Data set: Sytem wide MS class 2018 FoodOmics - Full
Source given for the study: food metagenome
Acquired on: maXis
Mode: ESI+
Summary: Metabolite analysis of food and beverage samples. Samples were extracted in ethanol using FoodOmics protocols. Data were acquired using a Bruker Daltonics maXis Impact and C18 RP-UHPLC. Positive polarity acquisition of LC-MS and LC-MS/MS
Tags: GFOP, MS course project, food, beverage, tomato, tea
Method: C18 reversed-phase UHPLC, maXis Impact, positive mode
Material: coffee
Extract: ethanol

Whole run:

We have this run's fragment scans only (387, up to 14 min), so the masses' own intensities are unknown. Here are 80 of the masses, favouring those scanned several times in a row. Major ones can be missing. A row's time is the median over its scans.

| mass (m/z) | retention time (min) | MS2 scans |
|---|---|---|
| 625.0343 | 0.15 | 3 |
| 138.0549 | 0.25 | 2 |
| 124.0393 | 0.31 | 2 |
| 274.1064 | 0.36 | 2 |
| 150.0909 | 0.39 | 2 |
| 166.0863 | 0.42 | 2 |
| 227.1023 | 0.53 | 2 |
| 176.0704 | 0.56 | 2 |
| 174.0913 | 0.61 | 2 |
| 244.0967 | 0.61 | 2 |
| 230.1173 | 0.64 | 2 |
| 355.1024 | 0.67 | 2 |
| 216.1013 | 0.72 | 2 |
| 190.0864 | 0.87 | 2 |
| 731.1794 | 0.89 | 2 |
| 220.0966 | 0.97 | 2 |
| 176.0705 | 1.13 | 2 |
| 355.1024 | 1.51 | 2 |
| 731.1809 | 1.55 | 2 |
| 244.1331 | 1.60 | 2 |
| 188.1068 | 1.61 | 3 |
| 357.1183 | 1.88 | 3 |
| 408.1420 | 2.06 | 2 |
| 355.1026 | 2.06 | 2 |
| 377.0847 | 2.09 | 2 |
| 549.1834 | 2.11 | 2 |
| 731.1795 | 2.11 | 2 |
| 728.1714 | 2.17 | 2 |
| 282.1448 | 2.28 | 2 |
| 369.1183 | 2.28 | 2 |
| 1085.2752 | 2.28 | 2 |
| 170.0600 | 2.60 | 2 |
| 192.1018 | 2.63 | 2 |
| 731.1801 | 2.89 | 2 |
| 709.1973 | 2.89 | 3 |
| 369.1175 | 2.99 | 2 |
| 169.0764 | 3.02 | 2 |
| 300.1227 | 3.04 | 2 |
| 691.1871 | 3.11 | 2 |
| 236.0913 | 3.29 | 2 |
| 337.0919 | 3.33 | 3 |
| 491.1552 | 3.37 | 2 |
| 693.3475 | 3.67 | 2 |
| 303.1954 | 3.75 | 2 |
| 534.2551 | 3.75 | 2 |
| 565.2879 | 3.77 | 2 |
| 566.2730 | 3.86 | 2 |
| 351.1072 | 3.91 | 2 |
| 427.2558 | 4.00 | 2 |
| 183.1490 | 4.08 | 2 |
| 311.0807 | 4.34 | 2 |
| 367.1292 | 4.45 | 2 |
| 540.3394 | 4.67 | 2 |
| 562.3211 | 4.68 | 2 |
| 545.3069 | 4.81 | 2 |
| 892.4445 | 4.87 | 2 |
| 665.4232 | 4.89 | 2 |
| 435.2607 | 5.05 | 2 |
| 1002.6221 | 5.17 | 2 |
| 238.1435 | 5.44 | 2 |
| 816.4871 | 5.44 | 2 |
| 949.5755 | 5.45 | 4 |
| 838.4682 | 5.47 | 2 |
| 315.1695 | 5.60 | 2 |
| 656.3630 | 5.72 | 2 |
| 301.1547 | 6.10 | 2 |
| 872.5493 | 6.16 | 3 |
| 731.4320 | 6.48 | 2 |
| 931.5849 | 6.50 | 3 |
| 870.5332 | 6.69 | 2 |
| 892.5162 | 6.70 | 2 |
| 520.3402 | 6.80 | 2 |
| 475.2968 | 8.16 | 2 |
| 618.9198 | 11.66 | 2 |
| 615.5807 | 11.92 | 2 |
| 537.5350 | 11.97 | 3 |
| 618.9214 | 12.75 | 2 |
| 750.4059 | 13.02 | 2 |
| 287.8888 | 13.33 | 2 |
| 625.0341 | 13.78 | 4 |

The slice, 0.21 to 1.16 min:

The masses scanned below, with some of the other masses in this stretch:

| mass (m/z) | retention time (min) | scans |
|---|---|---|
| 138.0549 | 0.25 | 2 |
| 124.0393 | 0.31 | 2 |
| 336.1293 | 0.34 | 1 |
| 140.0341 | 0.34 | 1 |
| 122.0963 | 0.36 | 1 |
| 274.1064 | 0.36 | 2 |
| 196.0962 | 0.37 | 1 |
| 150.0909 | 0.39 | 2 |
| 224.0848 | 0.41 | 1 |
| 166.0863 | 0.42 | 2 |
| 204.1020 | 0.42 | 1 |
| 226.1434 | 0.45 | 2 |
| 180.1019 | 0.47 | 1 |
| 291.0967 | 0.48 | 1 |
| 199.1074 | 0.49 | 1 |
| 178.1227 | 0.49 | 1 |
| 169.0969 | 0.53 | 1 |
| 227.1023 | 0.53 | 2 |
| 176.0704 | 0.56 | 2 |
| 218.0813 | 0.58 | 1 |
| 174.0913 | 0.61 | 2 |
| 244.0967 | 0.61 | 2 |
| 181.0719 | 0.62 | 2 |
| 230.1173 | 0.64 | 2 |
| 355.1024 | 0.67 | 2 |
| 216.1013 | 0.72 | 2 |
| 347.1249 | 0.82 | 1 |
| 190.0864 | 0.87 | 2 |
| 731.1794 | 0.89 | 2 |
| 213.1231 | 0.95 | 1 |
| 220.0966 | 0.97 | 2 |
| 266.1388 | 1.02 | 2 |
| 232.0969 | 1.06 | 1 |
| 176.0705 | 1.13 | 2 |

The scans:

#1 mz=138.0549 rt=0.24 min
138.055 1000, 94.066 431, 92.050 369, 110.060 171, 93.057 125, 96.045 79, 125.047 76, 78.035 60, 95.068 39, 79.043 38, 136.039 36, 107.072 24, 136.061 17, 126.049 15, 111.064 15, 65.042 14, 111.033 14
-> The ion is C7H8NO2+. Estimated probability 1.00. Likely class: Pyridines and derivatives.
Assigned peaks:
  m/z 138.055 C7H8NO2+ (precursor)
  m/z 125.047 C6H7NO2+•
  m/z 110.060 C6H8NO+ (CO lost)
  m/z 96.045 C5H6NO+ (C2H2O lost)
  m/z 94.066 C6H8N+ (CO2 lost)
  m/z 93.057 C6H7N+•
  m/z 92.050 C6H6N+ (CH2O2 lost)

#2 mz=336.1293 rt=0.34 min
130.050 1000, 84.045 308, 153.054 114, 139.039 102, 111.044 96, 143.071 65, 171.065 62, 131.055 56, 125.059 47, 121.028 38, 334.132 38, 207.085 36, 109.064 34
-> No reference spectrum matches. No formula scored well. Small ions: 171.065 C8H11O4+, 153.054 C8H9O3+, 143.071 C7H11O3+, 139.039 C7H7O3+, 130.050 C5H8NO3+, 111.044 C6H7O2+.

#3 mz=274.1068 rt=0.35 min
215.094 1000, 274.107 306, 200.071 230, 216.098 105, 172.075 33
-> C15H16NO4+; most likely C15H15NO4 as [M+H]+. No structure assigned. Estimated probability 0.75.
Assigned peaks:
  m/z 274.107 C15H16NO4+ (precursor)
  m/z 215.094 C13H13NO2+•
  m/z 200.071 C12H10NO2+ (C3H6O2 lost)

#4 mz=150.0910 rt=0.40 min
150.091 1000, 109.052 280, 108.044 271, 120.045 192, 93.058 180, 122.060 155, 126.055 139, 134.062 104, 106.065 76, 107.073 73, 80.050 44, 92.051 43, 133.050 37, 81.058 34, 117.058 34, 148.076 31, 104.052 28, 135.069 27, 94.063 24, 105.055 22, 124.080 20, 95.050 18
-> The ion is C9H12NO+. Estimated probability 0.99.
Assigned peaks:
  m/z 150.091 C9H12NO+ (precursor)
  m/z 122.060 C7H8NO+ (C2H4 lost)
  m/z 120.045 C7H6NO+ (C2H6 lost)
  m/z 117.058 C8H7N+•
  m/z 109.052 C6H7NO+•
  m/z 108.044 C6H6NO+ (C3H6 lost)
  m/z 107.073 C7H9N+•
  m/z 106.065 C7H8N+ (C2H4O lost)
  m/z 95.050 C6H7O+ (C3H5N lost)
  m/z 93.058 C6H7N+•

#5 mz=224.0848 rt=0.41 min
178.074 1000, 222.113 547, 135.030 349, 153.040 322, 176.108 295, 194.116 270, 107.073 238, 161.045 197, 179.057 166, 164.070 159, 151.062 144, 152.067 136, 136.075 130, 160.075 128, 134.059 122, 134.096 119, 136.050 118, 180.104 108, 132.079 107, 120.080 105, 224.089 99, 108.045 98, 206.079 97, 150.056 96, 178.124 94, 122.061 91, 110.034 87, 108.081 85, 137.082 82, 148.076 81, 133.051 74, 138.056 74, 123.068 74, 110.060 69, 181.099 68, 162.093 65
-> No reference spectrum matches. No formula scored well. Small ions: 134.096 C9H12N+, 120.080 C8H10N+, 110.060 C6H8NO+, 108.081 C7H10N+.

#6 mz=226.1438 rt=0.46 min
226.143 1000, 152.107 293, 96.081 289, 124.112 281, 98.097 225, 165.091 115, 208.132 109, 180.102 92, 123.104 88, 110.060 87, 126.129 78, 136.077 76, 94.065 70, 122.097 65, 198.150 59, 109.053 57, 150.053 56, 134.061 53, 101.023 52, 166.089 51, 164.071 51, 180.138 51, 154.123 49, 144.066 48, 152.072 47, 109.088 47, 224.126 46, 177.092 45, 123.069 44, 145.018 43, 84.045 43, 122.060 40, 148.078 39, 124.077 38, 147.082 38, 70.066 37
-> The ion is C12H20NO3+. Estimated probability 0.97.
Assigned peaks:
  m/z 226.143 C12H20NO3+ (precursor)
  m/z 208.132 C12H18NO2+ (H2O lost)
  m/z 180.138 C11H18NO+ (CH2O2 lost)
  m/z 180.102 C10H14NO2+ (C2H6O lost)
  m/z 165.091 C10H13O2+ (C2H7NO lost)
  m/z 164.071 C9H10NO2+
  m/z 154.123 C9H16NO+ (C3H4O2 lost)
  m/z 152.107 C9H14NO+ (C3H6O2 lost)
  m/z 144.066 C6H10NO3+ (C6H10 lost)
  m/z 124.112 C8H14N+
  m/z 122.097 C8H12N+
  m/z 122.060 C7H8NO+
  m/z 110.060 C6H8NO+
  m/z 101.023 C4H5O3+
  m/z 96.081 C6H10N+
  m/z 94.065 C6H8N+

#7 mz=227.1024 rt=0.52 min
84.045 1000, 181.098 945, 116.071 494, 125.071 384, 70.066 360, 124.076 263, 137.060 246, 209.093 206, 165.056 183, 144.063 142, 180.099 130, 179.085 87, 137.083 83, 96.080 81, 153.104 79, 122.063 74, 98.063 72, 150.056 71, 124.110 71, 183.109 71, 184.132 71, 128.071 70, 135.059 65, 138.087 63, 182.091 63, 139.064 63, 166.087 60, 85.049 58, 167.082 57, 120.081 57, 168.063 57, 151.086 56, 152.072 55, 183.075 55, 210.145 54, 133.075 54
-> C10H15N2O4+; most likely C10H14N2O4 as [M+H]+. No structure assigned. Estimated probability 0.94. Likely class: Carboxylic acids and derivatives.
Assigned peaks:
  m/z 209.093 C10H13N2O3+ (H2O lost)
  m/z 181.098 C9H13N2O2+ (CH2O2 lost)
  m/z 167.082 C8H11N2O2+ (C2H4O2 lost)
  m/z 166.087 C9H12NO2+ (CH3NO2 lost)
  m/z 151.086 C8H11N2O+ (C2H4O3 lost)
  m/z 137.060 C8H9O2+ (C2H6N2O2 lost)
  m/z 128.071 C6H10NO2+ (C4H5NO2 lost)
  m/z 125.071 C6H9N2O+
  m/z 124.076 C7H10NO+
  m/z 120.081 C8H10N+
  m/z 116.071 C5H10NO2+
  m/z 96.080 C6H10N+
  m/z 84.045 C4H6NO+

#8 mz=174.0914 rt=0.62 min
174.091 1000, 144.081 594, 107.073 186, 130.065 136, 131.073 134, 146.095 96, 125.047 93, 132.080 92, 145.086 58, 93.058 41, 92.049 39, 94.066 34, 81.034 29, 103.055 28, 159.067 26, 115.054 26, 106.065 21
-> The ion is C11H12NO+. Estimated probability 0.99.
Assigned peaks:
  m/z 174.091 C11H12NO+ (precursor)
  m/z 144.081 C10H10N+ (CH2O lost)
  m/z 132.080 C9H10N+ (C2H2O lost)
  m/z 131.073 C9H9N+•
  m/z 130.065 C9H8N+ (C2H4O lost)
  m/z 115.054 C9H7+ (C2H5NO lost)
  m/z 107.073 C7H9N+•
  m/z 103.055 C8H7+ (C3H5NO lost)
  m/z 94.066 C6H8N+ (C5H4O lost)
  m/z 92.049 C6H6N+ (C5H6O lost)
  m/z 81.034 C5H5O+ (C6H7N lost)

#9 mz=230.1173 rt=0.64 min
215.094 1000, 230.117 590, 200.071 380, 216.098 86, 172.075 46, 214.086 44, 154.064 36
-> C14H16NO2+; most likely C14H15NO2 as [M+H]+. No structure assigned. Estimated probability 0.98.
Assigned peaks:
  m/z 230.117 C14H16NO2+ (precursor)
  m/z 215.094 C13H13NO2+•
  m/z 214.086 C13H12NO2+ (CH4 lost)
  m/z 200.071 C12H10NO2+ (C2H6 lost)
  m/z 172.075 C11H10NO+ (C3H6O lost)

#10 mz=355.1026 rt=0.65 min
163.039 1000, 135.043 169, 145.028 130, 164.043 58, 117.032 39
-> Putatively Chlorogenic Acid (C16H18O9, [M+H]+): O=C(C=Cc1ccc(O)c(O)c1)OC1CC(O)(C(=O)O)CC(O)C1O Could also be Cryptochlorogenic acid (O=C(C=Cc1ccc(O)c(O)c1)OC1C(O)CC(O)(C(=O)O)CC1O).
Assigned peaks:
  m/z 163.039 C9H7O3+
  m/z 145.028 C9H5O2+
  m/z 135.043 C8H7O2+
  m/z 117.032 C8H5O+

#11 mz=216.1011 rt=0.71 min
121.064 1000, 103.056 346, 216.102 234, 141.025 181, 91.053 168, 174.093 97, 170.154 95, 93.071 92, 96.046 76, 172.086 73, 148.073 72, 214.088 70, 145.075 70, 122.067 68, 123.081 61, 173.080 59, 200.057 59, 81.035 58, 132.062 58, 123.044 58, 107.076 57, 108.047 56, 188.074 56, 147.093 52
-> Ion formula probably C13H14NO2+. A better scan would help confirm this. Estimated probability 0.69.
Assigned peaks:
  m/z 216.102 C13H14NO2+ (precursor)
  m/z 123.081 C8H11O+ (C5H3NO lost)
  m/z 123.044 C7H7O2+ (C6H7N lost)
  m/z 121.064 C8H9O+ (C5H5NO lost)

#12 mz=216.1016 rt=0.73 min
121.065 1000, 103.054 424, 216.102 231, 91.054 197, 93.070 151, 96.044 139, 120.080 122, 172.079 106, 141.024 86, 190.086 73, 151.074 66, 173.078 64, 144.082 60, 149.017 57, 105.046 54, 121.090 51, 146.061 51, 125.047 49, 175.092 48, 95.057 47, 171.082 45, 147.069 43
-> The ion is C13H14NO2+. Estimated probability 1.00.
Assigned peaks:
  m/z 216.102 C13H14NO2+ (precursor)
  m/z 190.086 C11H12NO2+ (C2H2 lost)
  m/z 121.065 C8H9O+ (C5H5NO lost)
  m/z 120.080 C8H10N+ (C5H4O2 lost)
  m/z 103.054 C8H7+
  m/z 96.044 C5H6NO+
  m/z 93.070 C7H9+
  m/z 91.054 C7H7+

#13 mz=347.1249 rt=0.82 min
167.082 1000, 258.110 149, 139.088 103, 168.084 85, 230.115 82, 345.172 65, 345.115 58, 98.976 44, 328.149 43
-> C17H19N2O6+; most likely C17H18N2O6 as [M+H]+. No structure assigned. Estimated probability 0.85.
Assigned peaks:
  m/z 167.082 C8H11N2O2+

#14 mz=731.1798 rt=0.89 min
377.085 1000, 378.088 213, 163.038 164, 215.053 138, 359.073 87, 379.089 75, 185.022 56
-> The ion is C32H36NaO18+. Estimated probability 1.00. Likely class: Organooxygen compounds.
Assigned peaks:
  m/z 377.085 C16H18NaO9+
  m/z 359.073 C16H16NaO8+
  m/z 215.053 C7H12NaO6+
  m/z 163.038 C9H7O3+

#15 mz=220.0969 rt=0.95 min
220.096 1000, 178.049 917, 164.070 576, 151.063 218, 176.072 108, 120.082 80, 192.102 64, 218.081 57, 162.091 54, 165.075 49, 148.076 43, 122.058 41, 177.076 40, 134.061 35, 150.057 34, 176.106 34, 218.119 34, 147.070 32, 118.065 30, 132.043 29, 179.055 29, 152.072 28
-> The ion is C12H14NO3+. Estimated probability 1.00.
Assigned peaks:
  m/z 220.096 C12H14NO3+ (precursor)
  m/z 192.102 C11H14NO2+ (CO lost)
  m/z 178.049 C9H8NO3+ (C3H6 lost)
  m/z 164.070 C9H10NO2+ (C3H4O lost)
  m/z 162.091 C10H12NO+ (C2H2O2 lost)
  m/z 151.063 C8H9NO2+•
  m/z 148.076 C9H10NO+ (C3H4O2 lost)

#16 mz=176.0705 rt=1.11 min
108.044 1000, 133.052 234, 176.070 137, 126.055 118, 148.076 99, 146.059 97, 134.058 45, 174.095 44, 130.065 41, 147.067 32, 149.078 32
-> The ion is C10H10NO2+. Estimated probability 1.00.
Assigned peaks:
  m/z 176.070 C10H10NO2+ (precursor)
  m/z 148.076 C9H10NO+ (CO lost)
  m/z 146.059 C9H8NO+ (CH2O lost)
  m/z 133.052 C8H7NO+•
  m/z 130.065 C9H8N+ (CH2O2 lost)
  m/z 126.055 C6H8NO2+ (C4H2 lost)
  m/z 108.044 C6H6NO+ (C4H4O lost)

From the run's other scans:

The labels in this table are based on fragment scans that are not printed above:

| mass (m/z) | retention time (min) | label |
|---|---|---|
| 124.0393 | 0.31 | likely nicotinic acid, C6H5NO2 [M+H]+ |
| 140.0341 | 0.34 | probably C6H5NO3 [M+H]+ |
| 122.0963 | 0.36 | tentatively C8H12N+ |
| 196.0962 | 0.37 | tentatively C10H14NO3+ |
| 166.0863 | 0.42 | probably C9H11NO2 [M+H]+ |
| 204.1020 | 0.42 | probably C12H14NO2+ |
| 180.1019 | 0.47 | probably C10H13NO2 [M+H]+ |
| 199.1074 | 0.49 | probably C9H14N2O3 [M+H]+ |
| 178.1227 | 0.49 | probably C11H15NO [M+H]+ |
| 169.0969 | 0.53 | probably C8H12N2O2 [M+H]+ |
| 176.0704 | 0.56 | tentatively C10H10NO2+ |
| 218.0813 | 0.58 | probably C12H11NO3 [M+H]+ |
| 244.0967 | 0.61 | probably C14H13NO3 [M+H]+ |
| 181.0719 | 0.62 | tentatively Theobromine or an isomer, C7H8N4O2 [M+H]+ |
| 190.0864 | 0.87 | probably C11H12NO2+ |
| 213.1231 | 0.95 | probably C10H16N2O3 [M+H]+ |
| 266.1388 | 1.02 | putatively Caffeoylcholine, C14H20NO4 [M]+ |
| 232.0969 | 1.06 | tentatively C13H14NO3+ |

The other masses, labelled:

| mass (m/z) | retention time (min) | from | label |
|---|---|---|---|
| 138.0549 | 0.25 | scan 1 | C7H8NO2+ |
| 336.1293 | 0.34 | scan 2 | not assigned |
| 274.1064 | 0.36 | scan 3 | probably C15H15NO4 [M+H]+ |
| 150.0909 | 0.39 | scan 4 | C9H12NO+ |
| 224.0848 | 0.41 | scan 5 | not assigned |
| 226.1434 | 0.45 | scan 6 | C12H20NO3+ |
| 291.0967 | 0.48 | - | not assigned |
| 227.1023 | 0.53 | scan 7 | probably C10H14N2O4 [M+H]+ |
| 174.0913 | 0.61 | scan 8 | C11H12NO+ |
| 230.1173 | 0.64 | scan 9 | probably C14H15NO2 [M+H]+ |
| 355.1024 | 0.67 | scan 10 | putatively Chlorogenic Acid or an isomer, C16H18O9 [M+H]+ |
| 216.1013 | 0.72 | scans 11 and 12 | tentatively C13H14NO2+ |
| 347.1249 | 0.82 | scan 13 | probably C17H18N2O6 [M+H]+ |
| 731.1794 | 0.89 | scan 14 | C32H36NaO18+ |
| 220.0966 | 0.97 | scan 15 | C12H14NO3+ |
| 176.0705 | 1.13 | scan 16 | C10H10NO2+ |